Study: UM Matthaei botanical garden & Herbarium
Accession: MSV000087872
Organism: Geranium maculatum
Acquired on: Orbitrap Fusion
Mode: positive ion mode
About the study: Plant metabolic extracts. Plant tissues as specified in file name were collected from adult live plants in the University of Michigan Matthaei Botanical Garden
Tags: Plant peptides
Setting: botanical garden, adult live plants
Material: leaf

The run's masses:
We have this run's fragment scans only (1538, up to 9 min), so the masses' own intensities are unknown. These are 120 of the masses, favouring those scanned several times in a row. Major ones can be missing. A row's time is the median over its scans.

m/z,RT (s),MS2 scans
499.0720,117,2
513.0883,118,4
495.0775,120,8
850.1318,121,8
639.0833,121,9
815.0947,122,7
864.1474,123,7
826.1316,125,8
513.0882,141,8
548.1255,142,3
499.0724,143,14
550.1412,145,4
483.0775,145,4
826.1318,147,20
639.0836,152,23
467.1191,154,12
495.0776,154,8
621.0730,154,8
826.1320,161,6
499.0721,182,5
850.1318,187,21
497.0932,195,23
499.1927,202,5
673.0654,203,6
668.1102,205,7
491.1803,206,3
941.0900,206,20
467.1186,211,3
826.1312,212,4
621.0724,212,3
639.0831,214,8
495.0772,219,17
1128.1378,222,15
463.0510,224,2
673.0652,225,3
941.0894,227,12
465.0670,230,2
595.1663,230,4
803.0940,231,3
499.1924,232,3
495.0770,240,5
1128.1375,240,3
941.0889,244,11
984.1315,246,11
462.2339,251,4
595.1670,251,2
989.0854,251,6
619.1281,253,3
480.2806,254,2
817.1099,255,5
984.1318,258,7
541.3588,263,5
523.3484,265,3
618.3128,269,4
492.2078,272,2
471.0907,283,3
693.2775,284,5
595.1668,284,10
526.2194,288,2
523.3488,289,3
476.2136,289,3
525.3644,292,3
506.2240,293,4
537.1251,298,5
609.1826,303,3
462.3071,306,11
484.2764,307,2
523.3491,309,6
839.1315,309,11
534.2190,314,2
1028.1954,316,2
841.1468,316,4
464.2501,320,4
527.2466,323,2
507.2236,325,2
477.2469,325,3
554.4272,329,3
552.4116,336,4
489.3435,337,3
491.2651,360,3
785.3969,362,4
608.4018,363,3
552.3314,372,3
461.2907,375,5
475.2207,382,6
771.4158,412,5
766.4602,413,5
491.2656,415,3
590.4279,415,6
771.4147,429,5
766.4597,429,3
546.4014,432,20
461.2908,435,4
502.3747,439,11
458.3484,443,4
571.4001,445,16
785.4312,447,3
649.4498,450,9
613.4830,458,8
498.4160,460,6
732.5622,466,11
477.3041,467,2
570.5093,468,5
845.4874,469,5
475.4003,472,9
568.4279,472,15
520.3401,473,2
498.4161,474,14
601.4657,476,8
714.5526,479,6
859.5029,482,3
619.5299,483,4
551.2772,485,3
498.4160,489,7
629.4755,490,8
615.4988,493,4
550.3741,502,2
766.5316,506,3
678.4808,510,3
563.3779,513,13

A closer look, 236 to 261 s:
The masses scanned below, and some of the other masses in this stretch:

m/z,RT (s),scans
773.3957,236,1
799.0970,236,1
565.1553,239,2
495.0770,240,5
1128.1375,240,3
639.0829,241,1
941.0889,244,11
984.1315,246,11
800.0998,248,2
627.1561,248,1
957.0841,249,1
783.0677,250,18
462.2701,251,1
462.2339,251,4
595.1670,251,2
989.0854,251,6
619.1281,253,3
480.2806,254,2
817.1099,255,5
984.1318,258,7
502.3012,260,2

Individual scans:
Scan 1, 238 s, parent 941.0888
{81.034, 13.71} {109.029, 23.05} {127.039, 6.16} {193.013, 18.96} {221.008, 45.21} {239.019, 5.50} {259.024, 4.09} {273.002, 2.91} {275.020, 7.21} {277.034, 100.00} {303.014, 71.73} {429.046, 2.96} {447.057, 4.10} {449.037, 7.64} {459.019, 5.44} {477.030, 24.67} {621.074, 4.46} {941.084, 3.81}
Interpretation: Tentative composition C40H29O27+.
Fragment ions: 941.084: C40H29O27+ precursor; 621.074: C26H21O18+; 477.030: C20H13O14+; 459.019: C20H11O13+; 449.037: C19H13O13+; 447.057: C20H15O12+; 277.034: C13H9O7+; 275.020: C13H7O7+; 259.024: C13H7O6+; 239.019: C10H7O7+; 193.013: C9H5O5+; 127.039: C6H7O3+; 109.029: C6H5O2+; 81.034: C5H5O+

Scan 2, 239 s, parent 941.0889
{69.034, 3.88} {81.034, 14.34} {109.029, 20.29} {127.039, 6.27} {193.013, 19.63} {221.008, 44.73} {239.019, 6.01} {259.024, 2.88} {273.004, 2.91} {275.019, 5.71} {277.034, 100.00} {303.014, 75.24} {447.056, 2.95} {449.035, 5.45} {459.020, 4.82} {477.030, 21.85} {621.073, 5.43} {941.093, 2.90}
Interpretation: Tentative composition C40H29O27+. Class: Tannins.
Fragment ions: 941.093: C40H29O27+ precursor; 621.073: C26H21O18+; 477.030: C20H13O14+; 459.020: C20H11O13+; 449.035: C19H13O13+; 277.034: C13H9O7+; 275.019: C13H7O7+; 239.019: C10H7O7+; 193.013: C9H5O5+; 127.039: C6H7O3+; 109.029: C6H5O2+; 81.034: C5H5O+

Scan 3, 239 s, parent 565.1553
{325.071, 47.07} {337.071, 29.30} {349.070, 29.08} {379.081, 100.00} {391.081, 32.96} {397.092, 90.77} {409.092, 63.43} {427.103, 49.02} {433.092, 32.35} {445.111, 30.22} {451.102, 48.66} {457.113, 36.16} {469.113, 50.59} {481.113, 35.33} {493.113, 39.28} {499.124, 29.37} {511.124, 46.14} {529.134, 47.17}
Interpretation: The ion is C26H29O14+. Class: Flavonoids.
Fragment ions: 529.134: C26H25O12+; 511.124: C26H23O11+; 499.124: C25H23O11+; 493.113: C26H21O10+; 481.113: C25H21O10+; 469.113: C24H21O10+; 457.113: C23H21O10+; 451.102: C24H19O9+; 433.092: C24H17O8+; 427.103: C22H19O9+; 397.092: C21H17O8+; 337.071: C19H13O6+; 325.071: C18H13O6+

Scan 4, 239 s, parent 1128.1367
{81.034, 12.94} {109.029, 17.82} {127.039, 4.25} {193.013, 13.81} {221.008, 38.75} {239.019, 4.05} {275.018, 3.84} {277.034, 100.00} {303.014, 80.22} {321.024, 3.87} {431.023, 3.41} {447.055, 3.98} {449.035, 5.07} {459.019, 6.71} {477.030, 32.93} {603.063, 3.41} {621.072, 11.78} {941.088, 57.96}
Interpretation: By mass alone: 109.029 C6H5O2+, 81.034 C5H5O+.

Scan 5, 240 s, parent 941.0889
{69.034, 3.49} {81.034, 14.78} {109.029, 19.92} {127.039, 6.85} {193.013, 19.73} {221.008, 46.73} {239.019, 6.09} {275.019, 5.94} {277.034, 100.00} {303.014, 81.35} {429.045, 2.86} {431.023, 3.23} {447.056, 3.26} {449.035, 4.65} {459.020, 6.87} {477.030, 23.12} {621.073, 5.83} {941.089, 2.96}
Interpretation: Tentative composition C40H29O27+. Class: Tannins.
Fragment ions: 941.089: C40H29O27+ precursor; 621.073: C26H21O18+; 477.030: C20H13O14+; 459.020: C20H11O13+; 449.035: C19H13O13+; 277.034: C13H9O7+; 275.019: C13H7O7+; 239.019: C10H7O7+; 193.013: C9H5O5+; 127.039: C6H7O3+; 109.029: C6H5O2+; 81.034: C5H5O+

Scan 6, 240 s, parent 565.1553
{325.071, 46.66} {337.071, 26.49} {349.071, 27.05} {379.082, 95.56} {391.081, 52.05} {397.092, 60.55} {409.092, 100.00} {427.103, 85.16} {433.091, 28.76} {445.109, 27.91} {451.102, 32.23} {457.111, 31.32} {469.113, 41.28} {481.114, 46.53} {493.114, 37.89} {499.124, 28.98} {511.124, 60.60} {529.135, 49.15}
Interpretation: The ion is C26H29O14+. Class: Flavonoids.
Fragment ions: 529.135: C26H25O12+; 511.124: C26H23O11+; 499.124: C25H23O11+; 493.114: C26H21O10+; 481.114: C25H21O10+; 469.113: C24H21O10+; 457.111: C23H21O10+; 451.102: C24H19O9+; 433.091: C24H17O8+; 427.103: C22H19O9+; 397.092: C21H17O8+; 337.071: C19H13O6+; 325.071: C18H13O6+

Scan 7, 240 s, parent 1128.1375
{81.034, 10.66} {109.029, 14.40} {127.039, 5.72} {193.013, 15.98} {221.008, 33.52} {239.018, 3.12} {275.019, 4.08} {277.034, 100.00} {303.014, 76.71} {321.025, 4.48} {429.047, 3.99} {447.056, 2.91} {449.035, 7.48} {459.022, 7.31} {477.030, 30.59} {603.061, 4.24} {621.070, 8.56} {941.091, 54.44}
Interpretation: By mass alone: 127.039 C6H7O3+, 109.029 C6H5O2+, 81.034 C5H5O+.

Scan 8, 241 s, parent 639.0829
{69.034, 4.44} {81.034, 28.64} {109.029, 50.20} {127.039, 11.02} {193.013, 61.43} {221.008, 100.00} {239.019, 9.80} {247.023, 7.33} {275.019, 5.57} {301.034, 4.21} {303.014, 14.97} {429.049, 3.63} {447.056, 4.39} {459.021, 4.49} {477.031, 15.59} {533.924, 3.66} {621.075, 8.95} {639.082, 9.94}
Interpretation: Formula only (level 4): ion C26H23O19+; adduct uncertain.
Fragment ions: 639.082: C26H23O19+ precursor; 621.075: C26H21O18+; 477.031: C20H13O14+; 459.021: C20H11O13+; 447.056: C20H15O12+; 301.034: C15H9O7+; 275.019: C13H7O7+; 247.023: C12H7O6+; 239.019: C10H7O7+; 193.013: C9H5O5+; 127.039: C6H7O3+; 109.029: C6H5O2+; 81.034: C5H5O+; 69.034: C4H5O+

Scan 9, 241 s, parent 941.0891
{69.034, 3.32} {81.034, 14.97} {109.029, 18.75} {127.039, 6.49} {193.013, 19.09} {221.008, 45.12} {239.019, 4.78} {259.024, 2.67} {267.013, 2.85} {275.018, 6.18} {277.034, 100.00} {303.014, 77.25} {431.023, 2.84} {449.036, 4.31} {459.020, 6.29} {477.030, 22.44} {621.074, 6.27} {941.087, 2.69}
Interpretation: Tentative composition C40H29O27+.
Fragment ions: 941.087: C40H29O27+ precursor; 621.074: C26H21O18+; 477.030: C20H13O14+; 459.020: C20H11O13+; 449.036: C19H13O13+; 277.034: C13H9O7+; 275.018: C13H7O7+; 239.019: C10H7O7+; 193.013: C9H5O5+; 127.039: C6H7O3+; 109.029: C6H5O2+; 81.034: C5H5O+

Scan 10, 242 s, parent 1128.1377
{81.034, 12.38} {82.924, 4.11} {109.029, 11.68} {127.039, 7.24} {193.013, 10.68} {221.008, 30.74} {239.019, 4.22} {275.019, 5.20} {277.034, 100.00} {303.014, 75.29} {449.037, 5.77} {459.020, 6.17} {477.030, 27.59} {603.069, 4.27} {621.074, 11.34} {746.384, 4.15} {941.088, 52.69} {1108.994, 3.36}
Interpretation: By mass alone: 109.029 C6H5O2+, 81.034 C5H5O+.

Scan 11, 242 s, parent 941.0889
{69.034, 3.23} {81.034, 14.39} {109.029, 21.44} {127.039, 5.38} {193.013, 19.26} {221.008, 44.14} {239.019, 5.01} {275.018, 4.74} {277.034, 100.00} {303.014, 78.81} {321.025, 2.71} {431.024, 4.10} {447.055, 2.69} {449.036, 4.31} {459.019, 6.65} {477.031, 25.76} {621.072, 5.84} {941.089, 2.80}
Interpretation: Tentative composition C40H29O27+. Class: Tannins.
Fragment ions: 941.089: C40H29O27+ precursor; 621.072: C26H21O18+; 477.031: C20H13O14+; 459.019: C20H11O13+; 449.036: C19H13O13+; 431.024: C19H11O12+; 277.034: C13H9O7+; 275.018: C13H7O7+; 239.019: C10H7O7+; 193.013: C9H5O5+; 127.039: C6H7O3+; 109.029: C6H5O2+; 81.034: C5H5O+

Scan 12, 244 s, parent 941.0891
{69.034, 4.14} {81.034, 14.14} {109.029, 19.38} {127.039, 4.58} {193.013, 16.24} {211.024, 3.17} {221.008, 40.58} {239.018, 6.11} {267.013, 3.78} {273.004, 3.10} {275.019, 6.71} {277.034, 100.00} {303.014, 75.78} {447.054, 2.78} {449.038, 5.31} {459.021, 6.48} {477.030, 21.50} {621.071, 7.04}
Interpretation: Tentative composition C40H29O27+. Class: Tannins.
Fragment ions: 621.071: C26H21O18+; 477.030: C20H13O14+; 459.021: C20H11O13+; 277.034: C13H9O7+; 275.019: C13H7O7+; 239.018: C10H7O7+; 193.013: C9H5O5+; 127.039: C6H7O3+; 109.029: C6H5O2+; 81.034: C5H5O+; 69.034: C4H5O+

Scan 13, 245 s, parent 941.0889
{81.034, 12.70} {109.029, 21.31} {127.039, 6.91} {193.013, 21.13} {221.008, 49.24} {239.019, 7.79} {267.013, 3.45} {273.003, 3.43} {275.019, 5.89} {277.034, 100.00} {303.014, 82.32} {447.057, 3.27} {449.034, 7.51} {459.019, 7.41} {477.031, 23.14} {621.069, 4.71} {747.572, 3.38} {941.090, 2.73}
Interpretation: Tentative composition C40H29O27+. Class: Tannins.
Fragment ions: 941.090: C40H29O27+ precursor; 621.069: C33H17O13+; 477.031: C20H13O14+; 459.019: C20H11O13+; 449.034: C19H13O13+; 277.034: C13H9O7+; 275.019: C13H7O7+; 239.019: C10H7O7+; 193.013: C9H5O5+; 127.039: C6H7O3+; 109.029: C6H5O2+; 81.034: C5H5O+

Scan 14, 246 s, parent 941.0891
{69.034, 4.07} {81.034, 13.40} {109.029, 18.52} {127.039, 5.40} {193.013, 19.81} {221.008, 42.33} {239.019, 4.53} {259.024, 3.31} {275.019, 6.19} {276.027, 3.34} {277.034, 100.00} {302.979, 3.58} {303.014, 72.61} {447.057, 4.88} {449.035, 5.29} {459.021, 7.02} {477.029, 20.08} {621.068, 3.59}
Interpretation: Tentative composition C40H29O27+. Class: Tannins.
Fragment ions: 477.029: C20H13O14+; 459.021: C20H11O13+; 449.035: C19H13O13+; 447.057: C20H15O12+; 277.034: C13H9O7+; 275.019: C13H7O7+; 239.019: C10H7O7+; 193.013: C9H5O5+; 127.039: C6H7O3+; 109.029: C6H5O2+; 81.034: C5H5O+; 69.034: C4H5O+

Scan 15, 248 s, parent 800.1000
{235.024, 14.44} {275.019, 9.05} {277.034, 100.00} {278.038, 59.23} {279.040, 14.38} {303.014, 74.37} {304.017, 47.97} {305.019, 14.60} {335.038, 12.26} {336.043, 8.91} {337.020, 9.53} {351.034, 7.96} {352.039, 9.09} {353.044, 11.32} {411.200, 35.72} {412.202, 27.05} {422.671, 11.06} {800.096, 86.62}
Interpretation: Tentative composition C35H27O22+. The selected precursor is its M+1 isotope peak.

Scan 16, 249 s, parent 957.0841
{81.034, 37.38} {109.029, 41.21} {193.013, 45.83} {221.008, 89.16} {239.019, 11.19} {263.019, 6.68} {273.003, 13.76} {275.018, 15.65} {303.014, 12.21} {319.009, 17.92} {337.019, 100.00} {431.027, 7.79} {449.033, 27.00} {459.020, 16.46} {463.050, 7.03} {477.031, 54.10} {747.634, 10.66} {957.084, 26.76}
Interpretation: Tentative composition C40H29O28+.
Fragment ions: 957.084: C40H29O28+ precursor; 477.031: C20H13O14+; 463.050: C20H15O13+; 459.020: C20H11O13+; 449.033: C19H13O13+; 431.027: C19H11O12+; 337.019: C14H9O10+; 275.018: C13H7O7+; 263.019: C12H7O7+; 239.019: C10H7O7+; 193.013: C9H5O5+; 109.029: C6H5O2+; 81.034: C5H5O+

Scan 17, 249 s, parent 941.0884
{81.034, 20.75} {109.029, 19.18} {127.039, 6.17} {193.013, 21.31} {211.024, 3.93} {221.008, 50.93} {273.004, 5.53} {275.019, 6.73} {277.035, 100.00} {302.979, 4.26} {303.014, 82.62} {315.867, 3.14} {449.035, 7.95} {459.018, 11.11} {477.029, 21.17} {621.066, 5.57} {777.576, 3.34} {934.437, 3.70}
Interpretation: Tentative composition C40H29O27+. Class: Tannins.
Fragment ions: 477.029: C20H13O14+; 459.018: C20H11O13+; 449.035: C19H13O13+; 277.035: C13H9O7+; 275.019: C13H7O7+; 193.013: C9H5O5+; 127.039: C6H7O3+; 109.029: C6H5O2+; 81.034: C5H5O+

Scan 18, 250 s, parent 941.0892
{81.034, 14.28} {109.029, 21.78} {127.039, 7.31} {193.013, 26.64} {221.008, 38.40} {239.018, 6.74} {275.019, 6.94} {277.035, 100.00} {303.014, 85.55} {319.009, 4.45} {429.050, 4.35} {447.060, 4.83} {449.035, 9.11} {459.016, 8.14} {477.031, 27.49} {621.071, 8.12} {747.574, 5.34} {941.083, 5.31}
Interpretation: Tentative composition C40H29O27+.
Fragment ions: 941.083: C40H29O27+ precursor; 621.071: C26H21O18+; 477.031: C20H13O14+; 449.035: C19H13O13+; 277.035: C13H9O7+; 275.019: C13H7O7+; 239.018: C10H7O7+; 193.013: C9H5O5+; 127.039: C6H7O3+; 109.029: C6H5O2+; 81.034: C5H5O+

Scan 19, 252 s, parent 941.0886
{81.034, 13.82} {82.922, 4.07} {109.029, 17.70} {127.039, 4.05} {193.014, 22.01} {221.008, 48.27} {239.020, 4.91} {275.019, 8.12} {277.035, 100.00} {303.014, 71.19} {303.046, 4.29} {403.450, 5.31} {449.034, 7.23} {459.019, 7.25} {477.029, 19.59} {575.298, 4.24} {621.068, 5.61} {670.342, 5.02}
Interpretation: Tentative composition C40H29O27+. Class: Tannins.
Fragment ions: 621.068: C33H17O13+; 477.029: C20H13O14+; 459.019: C20H11O13+; 449.034: C19H13O13+; 277.035: C13H9O7+; 275.019: C13H7O7+; 239.020: C10H7O7+; 193.014: C9H5O5+; 127.039: C6H7O3+; 109.029: C6H5O2+; 81.034: C5H5O+

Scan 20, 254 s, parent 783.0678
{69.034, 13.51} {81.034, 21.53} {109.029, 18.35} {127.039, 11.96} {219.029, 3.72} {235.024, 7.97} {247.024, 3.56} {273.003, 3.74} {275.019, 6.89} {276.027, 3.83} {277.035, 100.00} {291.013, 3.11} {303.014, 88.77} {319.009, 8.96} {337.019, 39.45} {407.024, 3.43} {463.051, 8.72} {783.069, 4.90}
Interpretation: The ion is C34H23O22+. Class: Tannins.
Fragment ions: 783.069: C34H23O22+ precursor; 463.051: C20H15O13+; 337.019: C14H9O10+; 277.035: C13H9O7+; 275.019: C13H7O7+; 235.024: C11H7O6+; 127.039: C6H7O3+; 109.029: C6H5O2+; 81.034: C5H5O+; 69.034: C4H5O+

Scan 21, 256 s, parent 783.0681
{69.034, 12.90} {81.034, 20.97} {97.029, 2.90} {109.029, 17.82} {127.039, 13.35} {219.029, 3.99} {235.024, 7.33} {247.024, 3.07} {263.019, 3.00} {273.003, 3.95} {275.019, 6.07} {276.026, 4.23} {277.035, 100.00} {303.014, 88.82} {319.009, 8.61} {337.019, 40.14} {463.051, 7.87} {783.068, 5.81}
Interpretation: The ion is C34H23O22+. Class: Tannins.
Fragment ions: 783.068: C34H23O22+ precursor; 463.051: C20H15O13+; 337.019: C14H9O10+; 277.035: C13H9O7+; 275.019: C13H7O7+; 235.024: C11H7O6+; 127.039: C6H7O3+; 109.029: C6H5O2+; 81.034: C5H5O+; 69.034: C4H5O+

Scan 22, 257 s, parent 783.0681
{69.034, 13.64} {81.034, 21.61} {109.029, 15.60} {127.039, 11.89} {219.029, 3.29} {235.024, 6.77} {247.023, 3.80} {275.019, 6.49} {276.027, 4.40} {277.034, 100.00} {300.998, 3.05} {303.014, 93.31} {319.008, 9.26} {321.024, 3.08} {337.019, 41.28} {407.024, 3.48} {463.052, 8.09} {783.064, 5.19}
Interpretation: The ion is C34H23O22+. Class: Tannins.
Fragment ions: 783.064: C34H23O22+ precursor; 463.052: C20H15O13+; 337.019: C14H9O10+; 277.034: C13H9O7+; 275.019: C13H7O7+; 235.024: C11H7O6+; 127.039: C6H7O3+; 109.029: C6H5O2+; 81.034: C5H5O+; 69.034: C4H5O+

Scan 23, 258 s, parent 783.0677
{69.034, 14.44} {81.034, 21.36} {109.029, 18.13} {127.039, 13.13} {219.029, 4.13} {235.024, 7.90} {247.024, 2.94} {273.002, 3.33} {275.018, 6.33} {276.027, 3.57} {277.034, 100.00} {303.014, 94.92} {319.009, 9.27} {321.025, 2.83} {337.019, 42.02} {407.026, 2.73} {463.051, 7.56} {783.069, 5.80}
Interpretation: The ion is C34H23O22+. Class: Tannins.
Fragment ions: 783.069: C34H23O22+ precursor; 463.051: C20H15O13+; 337.019: C14H9O10+; 277.034: C13H9O7+; 275.018: C13H7O7+; 235.024: C11H7O6+; 219.029: C11H7O5+; 127.039: C6H7O3+; 109.029: C6H5O2+; 81.034: C5H5O+; 69.034: C4H5O+

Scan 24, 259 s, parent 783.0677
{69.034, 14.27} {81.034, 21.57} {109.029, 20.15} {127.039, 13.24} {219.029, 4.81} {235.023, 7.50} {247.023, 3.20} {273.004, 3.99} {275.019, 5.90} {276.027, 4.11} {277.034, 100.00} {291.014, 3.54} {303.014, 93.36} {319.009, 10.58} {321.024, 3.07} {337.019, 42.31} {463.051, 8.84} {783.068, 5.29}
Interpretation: The ion is C34H23O22+. Class: Tannins.
Fragment ions: 783.068: C34H23O22+ precursor; 463.051: C20H15O13+; 337.019: C14H9O10+; 277.034: C13H9O7+; 275.019: C13H7O7+; 235.023: C11H7O6+; 219.029: C11H7O5+; 127.039: C6H7O3+; 109.029: C6H5O2+; 81.034: C5H5O+; 69.034: C4H5O+

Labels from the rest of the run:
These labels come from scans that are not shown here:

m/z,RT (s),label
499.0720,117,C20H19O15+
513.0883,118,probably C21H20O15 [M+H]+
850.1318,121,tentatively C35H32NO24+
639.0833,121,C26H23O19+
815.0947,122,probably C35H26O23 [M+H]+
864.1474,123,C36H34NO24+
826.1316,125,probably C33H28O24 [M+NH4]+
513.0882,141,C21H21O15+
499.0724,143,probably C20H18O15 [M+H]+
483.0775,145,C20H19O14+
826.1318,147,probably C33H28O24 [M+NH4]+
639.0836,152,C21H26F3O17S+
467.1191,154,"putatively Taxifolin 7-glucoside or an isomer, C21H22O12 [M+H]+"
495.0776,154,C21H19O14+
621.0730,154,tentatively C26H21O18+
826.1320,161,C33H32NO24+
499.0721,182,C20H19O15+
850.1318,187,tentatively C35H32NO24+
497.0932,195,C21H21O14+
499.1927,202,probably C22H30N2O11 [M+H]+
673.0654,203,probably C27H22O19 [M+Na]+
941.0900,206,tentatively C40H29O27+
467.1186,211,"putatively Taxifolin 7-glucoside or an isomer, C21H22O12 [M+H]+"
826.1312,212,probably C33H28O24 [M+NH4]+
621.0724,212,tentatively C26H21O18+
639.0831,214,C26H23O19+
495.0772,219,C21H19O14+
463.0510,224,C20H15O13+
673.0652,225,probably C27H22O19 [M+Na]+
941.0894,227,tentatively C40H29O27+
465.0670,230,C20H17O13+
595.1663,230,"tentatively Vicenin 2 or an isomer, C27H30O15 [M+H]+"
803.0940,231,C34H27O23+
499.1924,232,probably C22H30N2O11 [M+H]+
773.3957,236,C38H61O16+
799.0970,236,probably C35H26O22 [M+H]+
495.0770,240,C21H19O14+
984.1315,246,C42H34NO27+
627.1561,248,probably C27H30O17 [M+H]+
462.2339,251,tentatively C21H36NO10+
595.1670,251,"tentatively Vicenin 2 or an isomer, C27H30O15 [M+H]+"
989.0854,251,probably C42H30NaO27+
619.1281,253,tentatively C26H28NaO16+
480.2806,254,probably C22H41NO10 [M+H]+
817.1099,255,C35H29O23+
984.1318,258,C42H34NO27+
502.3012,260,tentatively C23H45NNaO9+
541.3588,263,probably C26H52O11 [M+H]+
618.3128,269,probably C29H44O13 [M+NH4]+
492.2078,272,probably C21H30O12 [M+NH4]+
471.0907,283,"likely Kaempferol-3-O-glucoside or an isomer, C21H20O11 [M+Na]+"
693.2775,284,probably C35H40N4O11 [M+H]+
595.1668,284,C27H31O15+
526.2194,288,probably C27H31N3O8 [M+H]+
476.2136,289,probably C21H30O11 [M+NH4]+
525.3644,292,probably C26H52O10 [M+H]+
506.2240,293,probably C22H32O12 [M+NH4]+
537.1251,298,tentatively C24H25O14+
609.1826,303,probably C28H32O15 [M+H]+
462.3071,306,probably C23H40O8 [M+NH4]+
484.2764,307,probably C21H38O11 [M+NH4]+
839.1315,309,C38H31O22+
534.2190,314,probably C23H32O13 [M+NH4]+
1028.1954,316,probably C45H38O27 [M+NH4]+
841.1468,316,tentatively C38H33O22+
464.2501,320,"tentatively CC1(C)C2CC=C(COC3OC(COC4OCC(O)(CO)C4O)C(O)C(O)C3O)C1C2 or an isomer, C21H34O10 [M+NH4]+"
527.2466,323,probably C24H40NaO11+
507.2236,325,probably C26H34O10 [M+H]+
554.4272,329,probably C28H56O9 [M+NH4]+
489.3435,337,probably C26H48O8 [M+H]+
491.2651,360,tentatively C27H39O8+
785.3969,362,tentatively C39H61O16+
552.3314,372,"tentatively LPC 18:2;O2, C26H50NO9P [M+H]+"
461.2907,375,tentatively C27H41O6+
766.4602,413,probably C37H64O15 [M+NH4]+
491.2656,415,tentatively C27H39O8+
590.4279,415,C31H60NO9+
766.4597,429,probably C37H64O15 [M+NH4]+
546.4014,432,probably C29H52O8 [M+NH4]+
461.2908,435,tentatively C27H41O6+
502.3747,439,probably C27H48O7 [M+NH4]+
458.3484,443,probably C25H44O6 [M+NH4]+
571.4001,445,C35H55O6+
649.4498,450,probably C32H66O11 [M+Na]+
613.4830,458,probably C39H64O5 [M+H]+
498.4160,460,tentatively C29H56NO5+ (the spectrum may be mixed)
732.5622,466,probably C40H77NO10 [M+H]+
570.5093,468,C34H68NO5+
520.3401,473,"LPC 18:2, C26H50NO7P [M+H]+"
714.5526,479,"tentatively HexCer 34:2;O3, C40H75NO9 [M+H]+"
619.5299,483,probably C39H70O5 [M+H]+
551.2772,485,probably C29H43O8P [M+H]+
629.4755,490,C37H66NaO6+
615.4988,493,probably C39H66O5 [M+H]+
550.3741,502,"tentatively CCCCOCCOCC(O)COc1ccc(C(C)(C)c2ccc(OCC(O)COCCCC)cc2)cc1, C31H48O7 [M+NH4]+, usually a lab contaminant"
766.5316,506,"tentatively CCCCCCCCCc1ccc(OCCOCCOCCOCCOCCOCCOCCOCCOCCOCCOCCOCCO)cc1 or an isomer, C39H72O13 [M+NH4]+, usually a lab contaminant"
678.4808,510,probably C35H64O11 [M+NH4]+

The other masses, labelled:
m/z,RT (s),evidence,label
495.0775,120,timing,probably [M+H-H2O]+ of the molecule that gives 513.0883 (C21H20O15)
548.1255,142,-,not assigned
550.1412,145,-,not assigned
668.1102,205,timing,probably [M+NH4]+ of the molecule that gives 673.0654 (C27H22O19)
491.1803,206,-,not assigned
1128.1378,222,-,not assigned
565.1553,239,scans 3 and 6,C26H29O14+
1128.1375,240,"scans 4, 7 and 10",not assigned
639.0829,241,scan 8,C26H23O19+
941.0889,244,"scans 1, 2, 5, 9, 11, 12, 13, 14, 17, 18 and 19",tentatively C40H29O27+
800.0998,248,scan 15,perhaps an isotope peak of C35H27O22+
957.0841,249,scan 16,tentatively C40H29O28+
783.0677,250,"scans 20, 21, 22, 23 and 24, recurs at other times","C34H23O22+ (perhaps background, or a peak's tail)"
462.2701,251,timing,probably [M+H-H2O]+ of the molecule that gives 480.2806 (C22H41NO10)
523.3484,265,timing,probably [M+H-H2O]+ of the molecule that gives 541.3588 (C26H52O11)
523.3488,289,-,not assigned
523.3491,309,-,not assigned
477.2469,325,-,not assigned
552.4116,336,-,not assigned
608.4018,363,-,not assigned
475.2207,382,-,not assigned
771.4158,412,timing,probably [M+Na]+ of the molecule that gives 766.4602 (C37H64O15)
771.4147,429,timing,probably [M+Na]+ of the molecule that gives 766.4597 (C37H64O15)
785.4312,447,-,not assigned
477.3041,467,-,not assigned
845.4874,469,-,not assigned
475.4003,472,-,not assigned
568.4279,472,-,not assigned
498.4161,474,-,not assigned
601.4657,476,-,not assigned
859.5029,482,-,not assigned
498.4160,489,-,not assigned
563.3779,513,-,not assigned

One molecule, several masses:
- At 118 s, 2 masses probably come from one molecule, C21H20O15: 513.0883 [M+H]+ and 495.0775 [M+H-H2O]+.
- At 203 s, 2 masses probably come from one molecule, C27H22O19: 673.0654 [M+Na]+ and 668.1102 [M+NH4]+.
- At 254 s, 2 masses probably come from one molecule, C22H41NO10: 480.2806 [M+H]+ and 462.2701 [M+H-H2O]+.
- At 263 s, 2 masses probably come from one molecule, C26H52O11: 541.3588 [M+H]+ and 523.3484 [M+H-H2O]+.
- At 413 s, 2 masses probably come from one molecule, C37H64O15: 766.4602 [M+NH4]+ and 771.4158 [M+Na]+.
- At 429 s, 2 masses probably come from one molecule, C37H64O15: 766.4597 [M+NH4]+ and 771.4147 [M+Na]+.